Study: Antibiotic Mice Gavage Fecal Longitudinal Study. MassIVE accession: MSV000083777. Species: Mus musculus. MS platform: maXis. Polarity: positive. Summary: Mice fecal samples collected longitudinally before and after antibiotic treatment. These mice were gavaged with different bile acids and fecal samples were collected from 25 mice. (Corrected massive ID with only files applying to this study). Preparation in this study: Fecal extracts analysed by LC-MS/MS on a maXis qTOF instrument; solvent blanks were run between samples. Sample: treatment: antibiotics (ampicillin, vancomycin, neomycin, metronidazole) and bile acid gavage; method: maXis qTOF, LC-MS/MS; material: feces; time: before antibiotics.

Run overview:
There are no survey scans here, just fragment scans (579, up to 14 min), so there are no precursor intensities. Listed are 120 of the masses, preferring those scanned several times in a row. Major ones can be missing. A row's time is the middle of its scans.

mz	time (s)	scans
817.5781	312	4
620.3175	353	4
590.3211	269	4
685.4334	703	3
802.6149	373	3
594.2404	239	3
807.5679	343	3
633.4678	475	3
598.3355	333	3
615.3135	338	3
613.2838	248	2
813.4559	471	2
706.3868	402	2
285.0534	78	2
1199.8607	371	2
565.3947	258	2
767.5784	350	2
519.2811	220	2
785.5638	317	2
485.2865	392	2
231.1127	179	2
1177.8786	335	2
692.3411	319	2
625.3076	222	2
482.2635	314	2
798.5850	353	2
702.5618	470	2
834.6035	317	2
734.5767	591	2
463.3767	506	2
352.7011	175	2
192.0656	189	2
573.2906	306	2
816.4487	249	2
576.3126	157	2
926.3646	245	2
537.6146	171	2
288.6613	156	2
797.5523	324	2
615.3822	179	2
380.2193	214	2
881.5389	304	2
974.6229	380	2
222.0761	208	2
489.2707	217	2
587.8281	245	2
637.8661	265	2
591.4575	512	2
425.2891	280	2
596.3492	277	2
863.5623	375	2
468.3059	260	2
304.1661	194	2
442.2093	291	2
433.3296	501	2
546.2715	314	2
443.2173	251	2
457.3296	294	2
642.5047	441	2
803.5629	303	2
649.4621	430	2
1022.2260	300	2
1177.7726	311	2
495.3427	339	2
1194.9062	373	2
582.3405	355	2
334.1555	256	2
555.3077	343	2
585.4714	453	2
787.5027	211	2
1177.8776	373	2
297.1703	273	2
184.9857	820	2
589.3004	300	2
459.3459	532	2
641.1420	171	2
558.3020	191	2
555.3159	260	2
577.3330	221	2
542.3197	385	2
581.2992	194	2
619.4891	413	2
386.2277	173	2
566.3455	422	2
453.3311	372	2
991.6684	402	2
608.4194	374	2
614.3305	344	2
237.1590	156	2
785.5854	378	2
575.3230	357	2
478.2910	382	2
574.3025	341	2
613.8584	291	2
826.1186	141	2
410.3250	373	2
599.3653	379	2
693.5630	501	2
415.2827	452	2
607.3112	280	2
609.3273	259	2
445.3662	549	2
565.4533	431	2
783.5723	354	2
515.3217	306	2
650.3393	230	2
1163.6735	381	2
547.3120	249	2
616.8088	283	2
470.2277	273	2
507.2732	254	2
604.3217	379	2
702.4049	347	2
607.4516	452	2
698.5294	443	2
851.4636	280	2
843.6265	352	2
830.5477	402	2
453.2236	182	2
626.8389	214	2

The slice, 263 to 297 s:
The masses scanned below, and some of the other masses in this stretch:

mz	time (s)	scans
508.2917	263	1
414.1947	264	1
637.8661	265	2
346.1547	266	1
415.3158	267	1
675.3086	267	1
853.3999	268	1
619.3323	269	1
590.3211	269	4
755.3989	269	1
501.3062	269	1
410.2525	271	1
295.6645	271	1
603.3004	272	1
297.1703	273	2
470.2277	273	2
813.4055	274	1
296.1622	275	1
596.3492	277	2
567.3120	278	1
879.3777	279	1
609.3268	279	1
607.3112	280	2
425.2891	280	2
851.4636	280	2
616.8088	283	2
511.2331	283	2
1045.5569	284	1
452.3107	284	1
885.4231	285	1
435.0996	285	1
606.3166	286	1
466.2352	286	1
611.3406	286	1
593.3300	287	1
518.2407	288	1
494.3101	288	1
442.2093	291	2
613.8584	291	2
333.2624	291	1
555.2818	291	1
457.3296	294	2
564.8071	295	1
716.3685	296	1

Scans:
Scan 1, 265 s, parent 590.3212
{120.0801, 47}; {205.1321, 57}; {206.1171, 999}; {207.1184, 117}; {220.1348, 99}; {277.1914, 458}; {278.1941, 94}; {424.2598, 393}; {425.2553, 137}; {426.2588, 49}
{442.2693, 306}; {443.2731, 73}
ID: Ion C34H44N3O6+, likely [M+H]+ of C34H43N3O6; structure open. This scan alone may not settle the call. Confidence 0.85.
Peak assignments:
  120.0801 C8H10N+
  205.1321 C12H17N2O+
  206.1171 C12H16NO2+
  277.1914 C16H25N2O2+
  424.2598 C25H34N3O3+ (C9H10O3 lost)
  425.2553 C26H35NO4+•
  442.2693 C25H36N3O4+ (C9H8O2 lost)
Possible structures for C34H43N3O6 [M+H]+ (probability):
  0.16 O=C(CCc1ccc(O)cc1)NCCCCN(CCCNC(=O)CCc1ccc(O)cc1)C(=O)CCc1ccc(O)cc1 (in silico)
  0.84 not listed

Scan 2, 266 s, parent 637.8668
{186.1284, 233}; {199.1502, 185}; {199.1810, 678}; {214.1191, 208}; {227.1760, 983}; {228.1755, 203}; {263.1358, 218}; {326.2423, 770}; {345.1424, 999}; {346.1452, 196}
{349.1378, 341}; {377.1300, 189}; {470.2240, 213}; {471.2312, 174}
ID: No formula scored well. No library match.

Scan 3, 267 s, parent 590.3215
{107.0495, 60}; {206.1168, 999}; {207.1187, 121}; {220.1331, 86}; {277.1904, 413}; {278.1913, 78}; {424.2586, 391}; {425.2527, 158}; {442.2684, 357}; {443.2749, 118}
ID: Ion C34H44N3O6+, likely [M+H]+ of C34H43N3O6; structure open. This scan alone may not settle the call. Confidence 0.85.
Peak assignments:
  107.0495 C7H7O+
  206.1168 C12H16NO2+
  220.1331 C13H18NO2+
  277.1904 C16H25N2O2+
  424.2586 C25H34N3O3+ (C9H10O3 lost)
  425.2527 C21H35N3O6+•
  442.2684 C25H36N3O4+ (C9H8O2 lost)
  443.2749 C25H37N3O4+•
Possible structures for C34H43N3O6 [M+H]+ (probability):
  0.16 O=C(CCc1ccc(O)cc1)NCCCCN(CCCNC(=O)CCc1ccc(O)cc1)C(=O)CCc1ccc(O)cc1 (in silico)
  0.84 not listed

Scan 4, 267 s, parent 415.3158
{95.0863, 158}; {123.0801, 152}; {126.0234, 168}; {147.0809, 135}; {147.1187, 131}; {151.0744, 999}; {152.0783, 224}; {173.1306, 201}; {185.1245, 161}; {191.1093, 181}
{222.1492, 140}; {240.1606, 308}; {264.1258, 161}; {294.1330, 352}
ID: By mass alone: 95.0863 C7H11+. No formula scored well. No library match.

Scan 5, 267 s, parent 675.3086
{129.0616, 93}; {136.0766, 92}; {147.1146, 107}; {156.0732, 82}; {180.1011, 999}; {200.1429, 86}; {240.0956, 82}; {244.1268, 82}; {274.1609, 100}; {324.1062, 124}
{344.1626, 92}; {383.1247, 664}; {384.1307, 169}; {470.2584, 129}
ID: No formula scored well. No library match.

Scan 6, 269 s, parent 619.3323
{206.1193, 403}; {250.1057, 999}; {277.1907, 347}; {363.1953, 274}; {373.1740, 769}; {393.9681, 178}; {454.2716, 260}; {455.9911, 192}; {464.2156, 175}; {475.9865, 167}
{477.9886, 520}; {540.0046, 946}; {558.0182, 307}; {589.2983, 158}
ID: Tentative composition C31H47N4O9+. Confidence 0.54.
Peak assignments:
  277.1907 C16H25N2O2+
  363.1953 C24H27O3+
  373.1740 C20H25N2O5+
  464.2156 C23H32N2O8+•
  589.2983 C30H43N3O9+•

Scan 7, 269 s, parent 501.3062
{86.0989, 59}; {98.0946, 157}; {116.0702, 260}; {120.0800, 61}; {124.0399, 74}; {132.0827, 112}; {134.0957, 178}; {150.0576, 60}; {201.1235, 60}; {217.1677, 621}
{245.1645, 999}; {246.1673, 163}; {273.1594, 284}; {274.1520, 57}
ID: Ion C27H41N4O5+, likely [M+H]+ of C27H40N4O5; structure open. This scan alone may not settle the call. Confidence 0.73.
Peak assignments:
  116.0702 C5H10NO2+
  120.0800 C8H10N+
  124.0399 C6H6NO2+
  134.0957 C9H12N+
  201.1235 C9H17N2O3+
  245.1645 C15H21N2O+
  273.1594 C16H21N2O2+

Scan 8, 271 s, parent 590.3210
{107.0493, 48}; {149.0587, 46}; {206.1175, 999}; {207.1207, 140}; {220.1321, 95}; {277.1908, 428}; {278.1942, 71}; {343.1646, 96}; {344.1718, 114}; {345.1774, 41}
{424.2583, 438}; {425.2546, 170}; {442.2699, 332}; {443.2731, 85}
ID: Tentative composition C34H44N3O6+. Confidence 0.57.
Peak assignments:
  107.0493 C7H7O+
  149.0587 C9H9O2+
  206.1175 C12H16NO2+
  220.1321 C13H18NO2+
  277.1908 C16H25N2O2+
  343.1646 C19H23N2O4+
  344.1718 C19H24N2O4+•
  424.2583 C25H34N3O3+ (C9H10O3 lost)
  425.2546 C26H35NO4+•
  442.2699 C25H36N3O4+ (C9H8O2 lost)
Possible structures for C34H43N3O6 [M+H]+ (probability):
  0.14 O=C(CCc1ccc(O)cc1)NCCCCN(CCCNC(=O)CCc1ccc(O)cc1)C(=O)CCc1ccc(O)cc1 (in silico)
  0.86 not listed

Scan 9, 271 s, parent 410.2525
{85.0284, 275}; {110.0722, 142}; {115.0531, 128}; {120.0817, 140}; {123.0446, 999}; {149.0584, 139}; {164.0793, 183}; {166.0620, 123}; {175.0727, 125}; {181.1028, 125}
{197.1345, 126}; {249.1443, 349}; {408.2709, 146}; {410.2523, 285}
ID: Tentative composition C22H36NO6+.

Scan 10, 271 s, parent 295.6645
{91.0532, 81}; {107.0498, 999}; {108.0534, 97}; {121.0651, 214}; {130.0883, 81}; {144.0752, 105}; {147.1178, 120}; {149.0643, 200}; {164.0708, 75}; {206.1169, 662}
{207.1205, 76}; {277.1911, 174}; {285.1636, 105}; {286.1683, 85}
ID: No formula scored well. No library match.

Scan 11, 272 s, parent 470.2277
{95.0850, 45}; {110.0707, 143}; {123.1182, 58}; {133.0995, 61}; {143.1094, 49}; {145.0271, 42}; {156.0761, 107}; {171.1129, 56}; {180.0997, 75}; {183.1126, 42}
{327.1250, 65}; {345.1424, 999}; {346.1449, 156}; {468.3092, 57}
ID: By mass alone: 156.0761 C6H10N3O2+, 110.0707 C5H8N3+. No formula scored well. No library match.

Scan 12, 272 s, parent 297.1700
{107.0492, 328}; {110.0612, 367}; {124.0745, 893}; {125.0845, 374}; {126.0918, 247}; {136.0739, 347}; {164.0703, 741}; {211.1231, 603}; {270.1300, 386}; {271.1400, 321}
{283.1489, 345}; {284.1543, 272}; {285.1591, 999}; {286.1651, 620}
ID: Tentative composition C16H25O5+. The call may need more than this one scan. Much of the strong signal is not assigned to this ion.

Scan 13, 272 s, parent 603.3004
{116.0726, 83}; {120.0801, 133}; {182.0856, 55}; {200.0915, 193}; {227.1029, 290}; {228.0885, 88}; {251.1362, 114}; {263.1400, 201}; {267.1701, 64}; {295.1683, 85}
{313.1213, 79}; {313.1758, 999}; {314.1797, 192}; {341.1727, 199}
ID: Tentative composition C30H43N4O9+. Confidence 0.53.
Peak assignments:
  120.0801 C8H10N+
  200.0915 C9H14NO4+
  227.1029 C10H15N2O4+
  263.1400 C14H19N2O3+
  267.1701 C14H23N2O3+
  295.1683 C20H23O2+
  313.1213 C22H17O2+
  313.1758 C15H25N2O5+

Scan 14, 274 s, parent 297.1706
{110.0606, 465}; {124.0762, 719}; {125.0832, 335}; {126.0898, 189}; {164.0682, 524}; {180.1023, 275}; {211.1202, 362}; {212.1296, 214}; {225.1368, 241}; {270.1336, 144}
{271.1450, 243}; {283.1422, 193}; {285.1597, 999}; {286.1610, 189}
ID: By mass alone: 124.0762 C7H10NO+, 110.0606 C6H8NO+. No formula scored well. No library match.

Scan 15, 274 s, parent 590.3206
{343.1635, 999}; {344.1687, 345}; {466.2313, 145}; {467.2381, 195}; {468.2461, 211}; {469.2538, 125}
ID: Ion C34H44N3O6+, likely [M+H]+ of C34H43N3O6; structure open. This scan alone may not settle the call. Confidence 0.77.
Peak assignments:
  343.1635 C19H23N2O4+
  466.2313 C26H32N3O5+ (C8H12O lost)
  467.2381 C26H33N3O5+•
  468.2461 C26H34N3O5+ (C8H10O lost)
  469.2538 C26H35N3O5+•
Possible structures for C34H43N3O6 [M+H]+ (probability):
  0.14 O=C(CCc1ccc(O)cc1)NCCCCN(CCCNC(=O)CCc1ccc(O)cc1)C(=O)CCc1ccc(O)cc1 (in silico)
  0.86 not listed

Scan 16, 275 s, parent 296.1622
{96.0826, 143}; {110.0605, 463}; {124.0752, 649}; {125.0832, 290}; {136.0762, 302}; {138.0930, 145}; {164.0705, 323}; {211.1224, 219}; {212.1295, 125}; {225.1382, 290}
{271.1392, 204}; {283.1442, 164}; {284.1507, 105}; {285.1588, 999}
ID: By mass alone: 136.0762 C8H10NO+, 110.0605 C6H8NO+. Commonly read as 136.0762 (tyrosine immonium), though other structures fit. No formula scored well. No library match.

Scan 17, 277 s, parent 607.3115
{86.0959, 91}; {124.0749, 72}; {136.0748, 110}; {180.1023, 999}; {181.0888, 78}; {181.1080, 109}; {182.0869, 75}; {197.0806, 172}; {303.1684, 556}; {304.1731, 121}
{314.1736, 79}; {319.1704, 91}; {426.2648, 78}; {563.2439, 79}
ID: Ion C33H43N4O7+, likely [M+H]+ of C33H42N4O7; structure open. This scan alone may not settle the call. Confidence 0.83.
Peak assignments:
  86.0959 C5H12N+
  124.0749 C7H10NO+
  136.0748 C8H10NO+
  180.1023 C10H14NO2+
  303.1684 C17H23N2O3+
  314.1736 C19H24NO3+
  319.1704 C22H23O2+
  426.2648 C26H36NO4+ (C7H7N3O3 lost)

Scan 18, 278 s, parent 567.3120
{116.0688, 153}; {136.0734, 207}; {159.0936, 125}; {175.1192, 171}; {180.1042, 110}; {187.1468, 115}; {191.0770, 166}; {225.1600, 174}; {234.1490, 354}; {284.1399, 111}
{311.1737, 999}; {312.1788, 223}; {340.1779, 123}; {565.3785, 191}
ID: No formula scored well. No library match.

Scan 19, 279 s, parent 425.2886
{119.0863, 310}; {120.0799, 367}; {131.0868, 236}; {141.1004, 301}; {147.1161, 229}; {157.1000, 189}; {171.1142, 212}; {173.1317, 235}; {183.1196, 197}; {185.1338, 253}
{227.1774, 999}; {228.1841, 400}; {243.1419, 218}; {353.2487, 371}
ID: By mass alone: 173.1317 C13H17+, 147.1161 C11H15+, 120.0799 C8H10N+, 119.0863 C9H11+. Commonly read as 120.0799 (phenylalanine immonium), though other structures fit. No formula scored well. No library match.

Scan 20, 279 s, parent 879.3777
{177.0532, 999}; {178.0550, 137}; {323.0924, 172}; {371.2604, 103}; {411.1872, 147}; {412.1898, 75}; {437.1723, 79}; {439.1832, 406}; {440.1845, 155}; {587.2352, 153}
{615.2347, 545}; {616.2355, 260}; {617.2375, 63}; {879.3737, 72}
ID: Ion C48H55N4O12+, likely [M+H]+ of C48H54N4O12; structure open. Confidence 0.71.
Peak assignments:
  177.0532 C8H7N3O2+•
  371.2604 C27H33N+•
  879.3737 precursor

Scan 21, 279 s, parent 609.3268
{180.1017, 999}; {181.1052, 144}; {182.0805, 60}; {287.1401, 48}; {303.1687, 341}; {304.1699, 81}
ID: Tentative composition C33H45N4O7+. Confidence 0.87.
Peak assignments:
  180.1017 C10H14NO2+
  182.0805 C9H12NO3+
  287.1401 C16H19N2O3+
  303.1687 C17H23N2O3+

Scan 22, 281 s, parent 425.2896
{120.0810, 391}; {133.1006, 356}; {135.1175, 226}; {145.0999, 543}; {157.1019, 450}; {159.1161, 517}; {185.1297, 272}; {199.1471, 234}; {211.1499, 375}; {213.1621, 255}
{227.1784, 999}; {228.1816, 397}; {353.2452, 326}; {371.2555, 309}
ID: By mass alone: 159.1161 C12H15+, 157.1019 C12H13+, 135.1175 C10H15+, 133.1006 C10H13+, 120.0810 C8H10N+. Commonly read as 120.0810 (phenylalanine immonium), though other structures fit. No formula scored well. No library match.

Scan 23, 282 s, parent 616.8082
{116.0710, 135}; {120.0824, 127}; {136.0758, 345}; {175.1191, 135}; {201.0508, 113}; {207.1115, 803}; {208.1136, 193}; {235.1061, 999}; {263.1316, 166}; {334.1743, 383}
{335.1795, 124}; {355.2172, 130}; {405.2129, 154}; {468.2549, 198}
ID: By mass alone: 136.0758 C8H10NO+, 116.0710 C5H10NO2+. Commonly read as 136.0758 (tyrosine immonium), though other structures fit. No formula scored well. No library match.

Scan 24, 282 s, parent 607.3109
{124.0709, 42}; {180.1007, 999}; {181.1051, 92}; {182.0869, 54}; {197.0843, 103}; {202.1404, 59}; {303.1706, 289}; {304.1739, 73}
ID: Ion C33H43N4O7+, likely [M+H]+ of C33H42N4O7; structure open. Confidence 0.83. Likely class: Tetrapyrroles and derivatives.
Peak assignments:
  180.1007 C10H14NO2+
  197.0843 C13H11NO+•
  303.1706 C17H23N2O3+

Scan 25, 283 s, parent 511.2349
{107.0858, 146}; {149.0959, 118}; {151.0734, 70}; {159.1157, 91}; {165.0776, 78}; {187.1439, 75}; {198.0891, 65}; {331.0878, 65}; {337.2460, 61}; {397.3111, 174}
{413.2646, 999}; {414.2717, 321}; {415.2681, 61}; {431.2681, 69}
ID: Tentative composition C24H40NaO8S+. Confidence 0.80.
Peak assignments:
  107.0858 C8H11+
  149.0959 C10H13O+
  151.0734 C7H12NaO2+
  159.1157 C12H15+
  413.2646 C24H38NaO4+ (H2O4S lost)
  414.2717 C24H39NaO4+•

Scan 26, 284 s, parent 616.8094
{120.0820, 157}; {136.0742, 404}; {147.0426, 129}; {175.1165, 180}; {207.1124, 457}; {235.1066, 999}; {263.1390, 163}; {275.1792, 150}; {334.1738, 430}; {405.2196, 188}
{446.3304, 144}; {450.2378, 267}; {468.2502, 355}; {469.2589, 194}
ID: No formula scored well. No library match.

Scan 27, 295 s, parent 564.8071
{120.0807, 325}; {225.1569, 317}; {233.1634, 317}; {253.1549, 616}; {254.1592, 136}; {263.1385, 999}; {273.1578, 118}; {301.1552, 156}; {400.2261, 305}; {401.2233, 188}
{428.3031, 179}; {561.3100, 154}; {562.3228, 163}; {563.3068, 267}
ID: By mass alone: 120.0807 C8H10N+. Commonly read as 120.0807 (phenylalanine immonium), though other structures fit. No formula scored well. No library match.

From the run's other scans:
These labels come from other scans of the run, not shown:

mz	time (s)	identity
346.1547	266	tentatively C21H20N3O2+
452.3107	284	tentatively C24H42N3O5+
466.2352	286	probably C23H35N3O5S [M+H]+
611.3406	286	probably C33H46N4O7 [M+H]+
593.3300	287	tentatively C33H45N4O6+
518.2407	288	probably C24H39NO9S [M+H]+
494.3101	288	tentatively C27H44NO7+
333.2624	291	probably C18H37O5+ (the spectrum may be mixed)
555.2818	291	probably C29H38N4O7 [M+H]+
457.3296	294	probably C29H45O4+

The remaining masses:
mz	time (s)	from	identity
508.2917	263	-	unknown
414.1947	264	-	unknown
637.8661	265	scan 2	unknown
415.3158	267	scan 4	unknown
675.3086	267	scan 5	unknown
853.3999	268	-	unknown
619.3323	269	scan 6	tentatively C31H47N4O9+
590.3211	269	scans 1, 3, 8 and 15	probably C34H43N3O6 [M+H]+
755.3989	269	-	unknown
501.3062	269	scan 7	probably C27H40N4O5 [M+H]+
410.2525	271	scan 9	tentatively C22H36NO6+
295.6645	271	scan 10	unknown
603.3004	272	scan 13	tentatively C30H43N4O9+
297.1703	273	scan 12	tentatively C16H25O5+ (the spectrum may be mixed)
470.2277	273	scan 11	unknown
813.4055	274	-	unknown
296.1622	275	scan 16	unknown
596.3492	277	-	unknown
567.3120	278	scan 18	unknown
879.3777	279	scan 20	probably C48H54N4O12 [M+H]+
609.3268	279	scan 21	tentatively C33H45N4O7+
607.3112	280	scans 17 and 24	probably C33H42N4O7 [M+H]+
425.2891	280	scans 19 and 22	unknown
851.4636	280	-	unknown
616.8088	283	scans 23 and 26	unknown
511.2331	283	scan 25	tentatively C24H40NaO8S+
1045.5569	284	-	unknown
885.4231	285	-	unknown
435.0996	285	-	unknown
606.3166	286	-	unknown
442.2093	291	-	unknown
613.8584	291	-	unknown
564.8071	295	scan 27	unknown
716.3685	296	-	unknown